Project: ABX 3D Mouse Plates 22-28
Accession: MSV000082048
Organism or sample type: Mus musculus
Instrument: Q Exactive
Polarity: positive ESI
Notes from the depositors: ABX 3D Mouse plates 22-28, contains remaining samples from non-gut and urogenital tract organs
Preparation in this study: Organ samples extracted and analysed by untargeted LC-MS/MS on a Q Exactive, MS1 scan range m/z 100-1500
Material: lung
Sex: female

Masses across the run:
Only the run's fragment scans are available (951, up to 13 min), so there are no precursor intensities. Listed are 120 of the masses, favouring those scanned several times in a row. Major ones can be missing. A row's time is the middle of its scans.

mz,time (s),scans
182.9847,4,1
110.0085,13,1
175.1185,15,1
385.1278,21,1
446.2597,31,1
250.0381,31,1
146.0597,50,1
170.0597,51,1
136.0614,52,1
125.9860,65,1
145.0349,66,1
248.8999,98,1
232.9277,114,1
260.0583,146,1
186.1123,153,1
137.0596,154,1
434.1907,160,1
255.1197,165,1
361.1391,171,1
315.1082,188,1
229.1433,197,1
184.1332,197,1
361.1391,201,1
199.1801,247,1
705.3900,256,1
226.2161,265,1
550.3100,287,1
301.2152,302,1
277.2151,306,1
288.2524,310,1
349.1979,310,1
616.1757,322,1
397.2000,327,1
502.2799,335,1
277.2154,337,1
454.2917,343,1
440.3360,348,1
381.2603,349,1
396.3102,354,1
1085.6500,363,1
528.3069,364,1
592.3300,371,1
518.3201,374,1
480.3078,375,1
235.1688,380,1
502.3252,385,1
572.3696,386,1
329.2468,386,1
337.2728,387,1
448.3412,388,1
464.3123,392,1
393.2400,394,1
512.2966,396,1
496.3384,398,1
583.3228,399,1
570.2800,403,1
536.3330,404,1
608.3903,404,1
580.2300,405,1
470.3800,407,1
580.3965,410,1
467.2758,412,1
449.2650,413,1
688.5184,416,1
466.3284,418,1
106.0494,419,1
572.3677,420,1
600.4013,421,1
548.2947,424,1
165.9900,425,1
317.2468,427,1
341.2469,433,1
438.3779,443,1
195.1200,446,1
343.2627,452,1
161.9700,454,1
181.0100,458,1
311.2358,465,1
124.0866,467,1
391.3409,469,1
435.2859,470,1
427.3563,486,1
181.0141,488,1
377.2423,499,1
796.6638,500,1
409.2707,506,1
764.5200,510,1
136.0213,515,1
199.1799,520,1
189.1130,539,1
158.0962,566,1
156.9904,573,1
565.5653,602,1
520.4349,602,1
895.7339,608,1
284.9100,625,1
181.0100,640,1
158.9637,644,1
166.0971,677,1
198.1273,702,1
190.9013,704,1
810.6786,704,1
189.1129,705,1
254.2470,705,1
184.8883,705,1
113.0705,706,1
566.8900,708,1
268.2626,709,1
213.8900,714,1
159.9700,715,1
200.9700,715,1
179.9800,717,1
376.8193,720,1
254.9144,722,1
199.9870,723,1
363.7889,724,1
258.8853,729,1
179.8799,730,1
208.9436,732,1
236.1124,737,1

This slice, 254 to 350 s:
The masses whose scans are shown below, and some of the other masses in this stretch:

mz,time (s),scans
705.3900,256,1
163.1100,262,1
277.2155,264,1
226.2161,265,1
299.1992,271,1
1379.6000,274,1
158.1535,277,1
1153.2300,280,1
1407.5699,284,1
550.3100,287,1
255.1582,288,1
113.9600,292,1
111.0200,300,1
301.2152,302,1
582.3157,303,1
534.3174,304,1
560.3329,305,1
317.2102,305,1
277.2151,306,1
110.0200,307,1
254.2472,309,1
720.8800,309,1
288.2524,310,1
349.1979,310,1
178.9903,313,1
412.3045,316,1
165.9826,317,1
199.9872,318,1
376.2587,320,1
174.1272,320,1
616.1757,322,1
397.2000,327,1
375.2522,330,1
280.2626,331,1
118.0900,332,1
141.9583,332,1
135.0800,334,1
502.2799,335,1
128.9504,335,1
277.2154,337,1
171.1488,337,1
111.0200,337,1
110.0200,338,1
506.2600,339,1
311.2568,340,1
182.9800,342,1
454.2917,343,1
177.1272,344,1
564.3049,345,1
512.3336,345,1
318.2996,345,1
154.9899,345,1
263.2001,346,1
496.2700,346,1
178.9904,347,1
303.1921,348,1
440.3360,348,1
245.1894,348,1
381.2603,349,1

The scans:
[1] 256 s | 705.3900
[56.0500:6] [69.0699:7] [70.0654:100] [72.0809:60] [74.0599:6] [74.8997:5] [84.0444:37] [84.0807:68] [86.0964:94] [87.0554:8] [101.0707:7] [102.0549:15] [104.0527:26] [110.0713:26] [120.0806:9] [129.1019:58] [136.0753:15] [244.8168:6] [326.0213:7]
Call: Fragments with one fitting formula: 136.0753 C8H10NO+, 129.1019 C6H13N2O+, 120.0806 C8H10N+, 110.0713 C5H8N3+, 102.0549 C4H8NO2+, 101.0707 C4H9N2O+, 87.0554 C3H7N2O+, 86.0964 C5H12N+, 84.0807 C5H10N+, 84.0444 C4H6NO+, 74.0599 C3H8NO+, 72.0809 C4H10N+, 70.0654 C4H8N+, 69.0699 C5H9+. Ranked ion formulas (unconfirmed): C32H57N4O13+ 0.28.

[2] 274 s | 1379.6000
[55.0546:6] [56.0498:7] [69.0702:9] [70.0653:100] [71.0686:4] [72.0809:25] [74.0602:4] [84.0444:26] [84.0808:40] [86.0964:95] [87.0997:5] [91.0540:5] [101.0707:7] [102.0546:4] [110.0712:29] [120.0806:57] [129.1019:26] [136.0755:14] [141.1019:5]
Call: Fragments with one fitting formula: 136.0755 C8H10NO+, 129.1019 C6H13N2O+, 120.0806 C8H10N+, 110.0712 C5H8N3+, 101.0707 C4H9N2O+, 86.0964 C5H12N+, 84.0808 C5H10N+, 84.0444 C4H6NO+, 72.0809 C4H10N+, 70.0653 C4H8N+, 69.0702 C5H9+, 56.0498 C3H6N+, 55.0546 C4H7+.

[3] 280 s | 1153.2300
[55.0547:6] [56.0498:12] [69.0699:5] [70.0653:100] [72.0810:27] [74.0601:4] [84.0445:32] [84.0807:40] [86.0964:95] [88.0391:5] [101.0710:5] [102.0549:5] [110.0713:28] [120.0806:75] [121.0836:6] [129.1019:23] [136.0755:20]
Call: Fragments with one fitting formula: 136.0755 C8H10NO+, 129.1019 C6H13N2O+, 120.0806 C8H10N+, 110.0713 C5H8N3+, 101.0710 C4H9N2O+, 86.0964 C5H12N+, 84.0807 C5H10N+, 84.0445 C4H6NO+, 72.0810 C4H10N+, 70.0653 C4H8N+, 69.0699 C5H9+, 56.0498 C3H6N+, 55.0547 C4H7+.

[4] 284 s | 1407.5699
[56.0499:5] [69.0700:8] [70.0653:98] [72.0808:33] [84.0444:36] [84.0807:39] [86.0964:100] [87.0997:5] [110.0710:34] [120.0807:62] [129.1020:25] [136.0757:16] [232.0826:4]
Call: Fragments with one fitting formula: 136.0757 C8H10NO+, 129.1020 C6H13N2O+, 120.0807 C8H10N+, 110.0710 C5H8N3+, 86.0964 C5H12N+, 84.0807 C5H10N+, 84.0444 C4H6NO+, 72.0808 C4H10N+, 70.0653 C4H8N+, 69.0700 C5H9+, 56.0499 C3H6N+.

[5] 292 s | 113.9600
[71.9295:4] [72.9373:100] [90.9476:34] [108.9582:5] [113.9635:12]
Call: Likely inorganic or metal-containing ion. (p = 0.80)

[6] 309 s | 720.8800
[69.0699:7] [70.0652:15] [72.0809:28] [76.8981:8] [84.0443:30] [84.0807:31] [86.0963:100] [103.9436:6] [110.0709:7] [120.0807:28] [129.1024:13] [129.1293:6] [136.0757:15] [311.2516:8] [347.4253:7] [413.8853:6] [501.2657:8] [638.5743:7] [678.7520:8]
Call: Fragments with one fitting formula: 136.0757 C8H10NO+, 129.1024 C6H13N2O+, 120.0807 C8H10N+, 110.0709 C5H8N3+, 86.0963 C5H12N+, 84.0807 C5H10N+, 84.0443 C4H6NO+, 72.0809 C4H10N+, 70.0652 C4H8N+, 69.0699 C5H9+.

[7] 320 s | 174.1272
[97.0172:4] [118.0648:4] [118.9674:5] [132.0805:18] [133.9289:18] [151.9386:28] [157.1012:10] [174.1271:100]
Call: Ion C12H16N+, likely [M+H]+ of C12H15N; structure open.

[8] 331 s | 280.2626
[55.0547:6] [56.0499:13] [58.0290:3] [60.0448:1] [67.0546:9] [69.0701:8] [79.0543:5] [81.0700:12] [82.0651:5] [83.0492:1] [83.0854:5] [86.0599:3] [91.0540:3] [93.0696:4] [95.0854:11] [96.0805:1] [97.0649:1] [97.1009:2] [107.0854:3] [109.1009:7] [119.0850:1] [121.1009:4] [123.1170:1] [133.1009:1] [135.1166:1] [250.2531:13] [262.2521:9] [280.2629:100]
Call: A weak lead: SPB 18:2;O2, C18H35NO2, [M+H-H2O]+. (p = 0.67).
Peak assignments: 280.2629 C18H34NO+ precursor; 262.2521 C18H32N+ loss of H2O; 250.2531 C17H32N+ loss of CH2O; 135.1166 C10H15+; 133.1009 C10H13+; 123.1170 C9H15+; 121.1009 C9H13+; 119.0850 C9H11+; 109.1009 C8H13+; 107.0854 C8H11+; 97.1009 C7H13+; 97.0649 C6H9O+; 96.0805 C6H10N+; 95.0854 C7H11+; 93.0696 C7H9+; 91.0540 C7H7+; 86.0599 C4H8NO+; 83.0854 C6H11+; 83.0492 C5H7O+; 82.0651 C5H8N+; 81.0700 C6H9+; 79.0543 C6H7+; 69.0701 C5H9+; 67.0546 C5H7+; 60.0448 C2H6NO+; 58.0290 C2H4NO+; 56.0499 C3H6N+; 55.0547 C4H7+

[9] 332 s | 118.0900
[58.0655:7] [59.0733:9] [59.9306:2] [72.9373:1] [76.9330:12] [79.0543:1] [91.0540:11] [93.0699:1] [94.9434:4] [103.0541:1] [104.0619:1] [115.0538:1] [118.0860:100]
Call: No confident match or formula.

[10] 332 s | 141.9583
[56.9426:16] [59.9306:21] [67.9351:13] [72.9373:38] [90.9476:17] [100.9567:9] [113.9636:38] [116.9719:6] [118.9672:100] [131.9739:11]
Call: Likely inorganic or metal-containing ion. (p = 0.80)

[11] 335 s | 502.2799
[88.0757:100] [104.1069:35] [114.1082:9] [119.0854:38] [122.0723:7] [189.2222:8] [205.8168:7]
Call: Fragments with one fitting formula: 119.0854 C9H11+, 104.1069 C5H14NO+, 88.0757 C4H10NO+. Ranked ion formulas (unconfirmed): C28H40NO7+ 0.12.

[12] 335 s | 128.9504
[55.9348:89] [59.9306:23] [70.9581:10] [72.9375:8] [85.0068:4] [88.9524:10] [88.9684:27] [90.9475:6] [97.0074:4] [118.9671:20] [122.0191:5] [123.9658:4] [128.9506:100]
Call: Likely inorganic or metal-containing ion. (p = 0.80)

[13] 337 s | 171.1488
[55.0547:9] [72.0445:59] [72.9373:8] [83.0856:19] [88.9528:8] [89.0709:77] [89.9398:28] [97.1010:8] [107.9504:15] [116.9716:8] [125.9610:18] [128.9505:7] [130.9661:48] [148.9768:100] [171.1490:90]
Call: Tentative composition C9H19N2O+.

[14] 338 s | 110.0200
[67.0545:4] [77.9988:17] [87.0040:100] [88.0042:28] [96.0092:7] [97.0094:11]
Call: Likely inorganic or metal-containing ion. (p = 0.91)

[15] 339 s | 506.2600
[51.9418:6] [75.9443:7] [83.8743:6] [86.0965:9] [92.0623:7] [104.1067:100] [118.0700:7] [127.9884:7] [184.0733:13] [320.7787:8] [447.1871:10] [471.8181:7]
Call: Precursor loses C3H9N to 447.1871. Fragments with one fitting formula: 104.1067 C5H14NO+, 86.0965 C5H12N+.

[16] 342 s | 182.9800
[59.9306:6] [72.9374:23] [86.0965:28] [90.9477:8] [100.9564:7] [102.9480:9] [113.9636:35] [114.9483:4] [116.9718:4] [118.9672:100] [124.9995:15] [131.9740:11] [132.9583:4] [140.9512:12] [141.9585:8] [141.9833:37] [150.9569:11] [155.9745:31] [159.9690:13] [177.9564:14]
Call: Likely inorganic or metal-containing ion. (p = 0.80)

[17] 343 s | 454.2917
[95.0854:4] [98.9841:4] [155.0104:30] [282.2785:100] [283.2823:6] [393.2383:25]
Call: Likely the lipid LPE 16:0 (C21H44NO7P, [M+H]+). (p = 0.81).
Peak assignments: 393.2383 C19H38O6P+ loss of C2H7NO; 282.2785 C18H36NO+; 155.0104 C3H8O5P+; 98.9841 H4O4P+; 95.0854 C7H11+

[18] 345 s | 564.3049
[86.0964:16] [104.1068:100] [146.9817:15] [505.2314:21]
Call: A weak lead: LPC 20:5, C28H48NO7P, [M+Na]+. (p = 0.51).
Peak assignments: 505.2314 C25H39NaO7P+ loss of C3H9N; 146.9817 C2H5NaO4P+; 104.1068 C5H14NO+; 86.0964 C5H12N+

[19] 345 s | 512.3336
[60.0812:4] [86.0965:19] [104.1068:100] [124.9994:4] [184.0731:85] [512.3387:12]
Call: A weak lead: LPC 16:0;O, C24H50NO8P, [M+H]+. (p = 0.98).
Peak assignments: 512.3387 C24H51NO8P+ precursor; 184.0731 C5H15NO4P+; 124.9994 C2H6O4P+; 104.1068 C5H14NO+; 86.0965 C5H12N+; 60.0812 C3H10N+

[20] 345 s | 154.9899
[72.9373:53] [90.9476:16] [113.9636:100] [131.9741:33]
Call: Likely inorganic or metal-containing ion. (p = 0.80)

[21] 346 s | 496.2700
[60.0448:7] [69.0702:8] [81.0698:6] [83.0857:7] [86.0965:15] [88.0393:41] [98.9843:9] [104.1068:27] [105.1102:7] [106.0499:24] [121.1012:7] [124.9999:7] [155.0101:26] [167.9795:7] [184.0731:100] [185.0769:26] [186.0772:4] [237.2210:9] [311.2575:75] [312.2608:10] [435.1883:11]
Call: Fragments with one fitting formula: 121.1012 C9H13+, 106.0499 C3H8NO3+, 104.1068 C5H14NO+, 88.0393 C3H6NO2+, 86.0965 C5H12N+, 83.0857 C6H11+, 81.0698 C6H9+, 69.0702 C5H9+, 60.0448 C2H6NO+.

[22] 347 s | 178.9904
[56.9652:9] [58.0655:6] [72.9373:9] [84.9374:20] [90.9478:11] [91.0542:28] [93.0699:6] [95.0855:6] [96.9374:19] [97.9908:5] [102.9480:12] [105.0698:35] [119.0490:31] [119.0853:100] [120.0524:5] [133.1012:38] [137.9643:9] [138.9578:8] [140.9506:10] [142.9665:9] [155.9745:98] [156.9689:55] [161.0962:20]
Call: Likely inorganic or metal-containing ion. (p = 0.80)

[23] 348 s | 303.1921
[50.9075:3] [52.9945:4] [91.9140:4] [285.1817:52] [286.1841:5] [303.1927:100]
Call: Tentative composition C17H28NaO3+. (p = 0.84).
Peak assignments: 303.1927 C17H28NaO3+ precursor; 285.1817 C17H26NaO2+ loss of H2O

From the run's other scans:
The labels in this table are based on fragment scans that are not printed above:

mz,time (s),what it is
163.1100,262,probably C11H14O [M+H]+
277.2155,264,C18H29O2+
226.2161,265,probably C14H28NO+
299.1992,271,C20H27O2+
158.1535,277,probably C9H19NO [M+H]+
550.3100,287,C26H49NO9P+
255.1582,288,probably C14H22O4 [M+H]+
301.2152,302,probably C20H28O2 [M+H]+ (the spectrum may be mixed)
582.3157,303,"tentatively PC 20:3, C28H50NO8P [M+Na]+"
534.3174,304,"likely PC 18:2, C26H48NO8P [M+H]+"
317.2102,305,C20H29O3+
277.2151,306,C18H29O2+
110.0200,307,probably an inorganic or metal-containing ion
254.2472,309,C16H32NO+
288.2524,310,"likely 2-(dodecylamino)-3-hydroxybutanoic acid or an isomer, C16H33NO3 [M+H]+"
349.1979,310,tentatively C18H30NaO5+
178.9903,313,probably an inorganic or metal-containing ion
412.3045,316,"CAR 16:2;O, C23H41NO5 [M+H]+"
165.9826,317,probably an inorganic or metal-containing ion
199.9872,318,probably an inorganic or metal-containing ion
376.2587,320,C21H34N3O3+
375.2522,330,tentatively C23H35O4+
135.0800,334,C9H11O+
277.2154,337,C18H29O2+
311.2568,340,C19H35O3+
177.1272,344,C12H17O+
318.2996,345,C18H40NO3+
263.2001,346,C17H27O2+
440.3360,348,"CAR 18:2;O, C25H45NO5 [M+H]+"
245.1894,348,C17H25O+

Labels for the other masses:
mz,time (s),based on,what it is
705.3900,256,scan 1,unknown
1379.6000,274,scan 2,unknown
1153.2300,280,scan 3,unknown
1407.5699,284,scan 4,unknown
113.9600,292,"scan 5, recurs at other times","probably an inorganic or metal-containing ion (perhaps background, or a peak's tail)"
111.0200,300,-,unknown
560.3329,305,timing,probably [M+H]+ of the molecule that gives 582.3157 (tentatively PC 20:3)
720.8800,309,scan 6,unknown
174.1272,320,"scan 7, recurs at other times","probably C12H15N [M+H]+ (perhaps background, or a peak's tail)"
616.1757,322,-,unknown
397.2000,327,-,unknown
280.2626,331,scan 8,"tentatively SPB 18:2;O2, C18H35NO2 [M+H-H2O]+"
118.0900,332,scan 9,unknown
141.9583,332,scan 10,probably an inorganic or metal-containing ion
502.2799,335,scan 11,unknown
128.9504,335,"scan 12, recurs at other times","probably an inorganic or metal-containing ion (perhaps background, or a peak's tail)"
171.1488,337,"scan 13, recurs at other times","tentatively C9H19N2O+ (perhaps background, or a peak's tail)"
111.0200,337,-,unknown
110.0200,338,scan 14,probably an inorganic or metal-containing ion
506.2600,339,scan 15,unknown
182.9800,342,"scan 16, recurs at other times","probably an inorganic or metal-containing ion (perhaps background, or a peak's tail)"
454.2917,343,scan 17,"likely LPE 16:0, C21H44NO7P [M+H]+"
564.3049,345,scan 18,"tentatively LPC 20:5, C28H48NO7P [M+Na]+"
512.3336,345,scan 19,"tentatively LPC 16:0;O, C24H50NO8P [M+H]+"
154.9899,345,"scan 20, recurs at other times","probably an inorganic or metal-containing ion (perhaps background, or a peak's tail)"
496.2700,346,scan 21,unknown
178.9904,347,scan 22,probably an inorganic or metal-containing ion
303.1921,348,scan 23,tentatively C17H28NaO3+
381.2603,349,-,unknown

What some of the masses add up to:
- At 303 s, 2 masses probably come from one molecule, tentatively PC 20:3 (C28H50NO8P): 582.3157 [M+Na]+ and 560.3329 [M+H]+.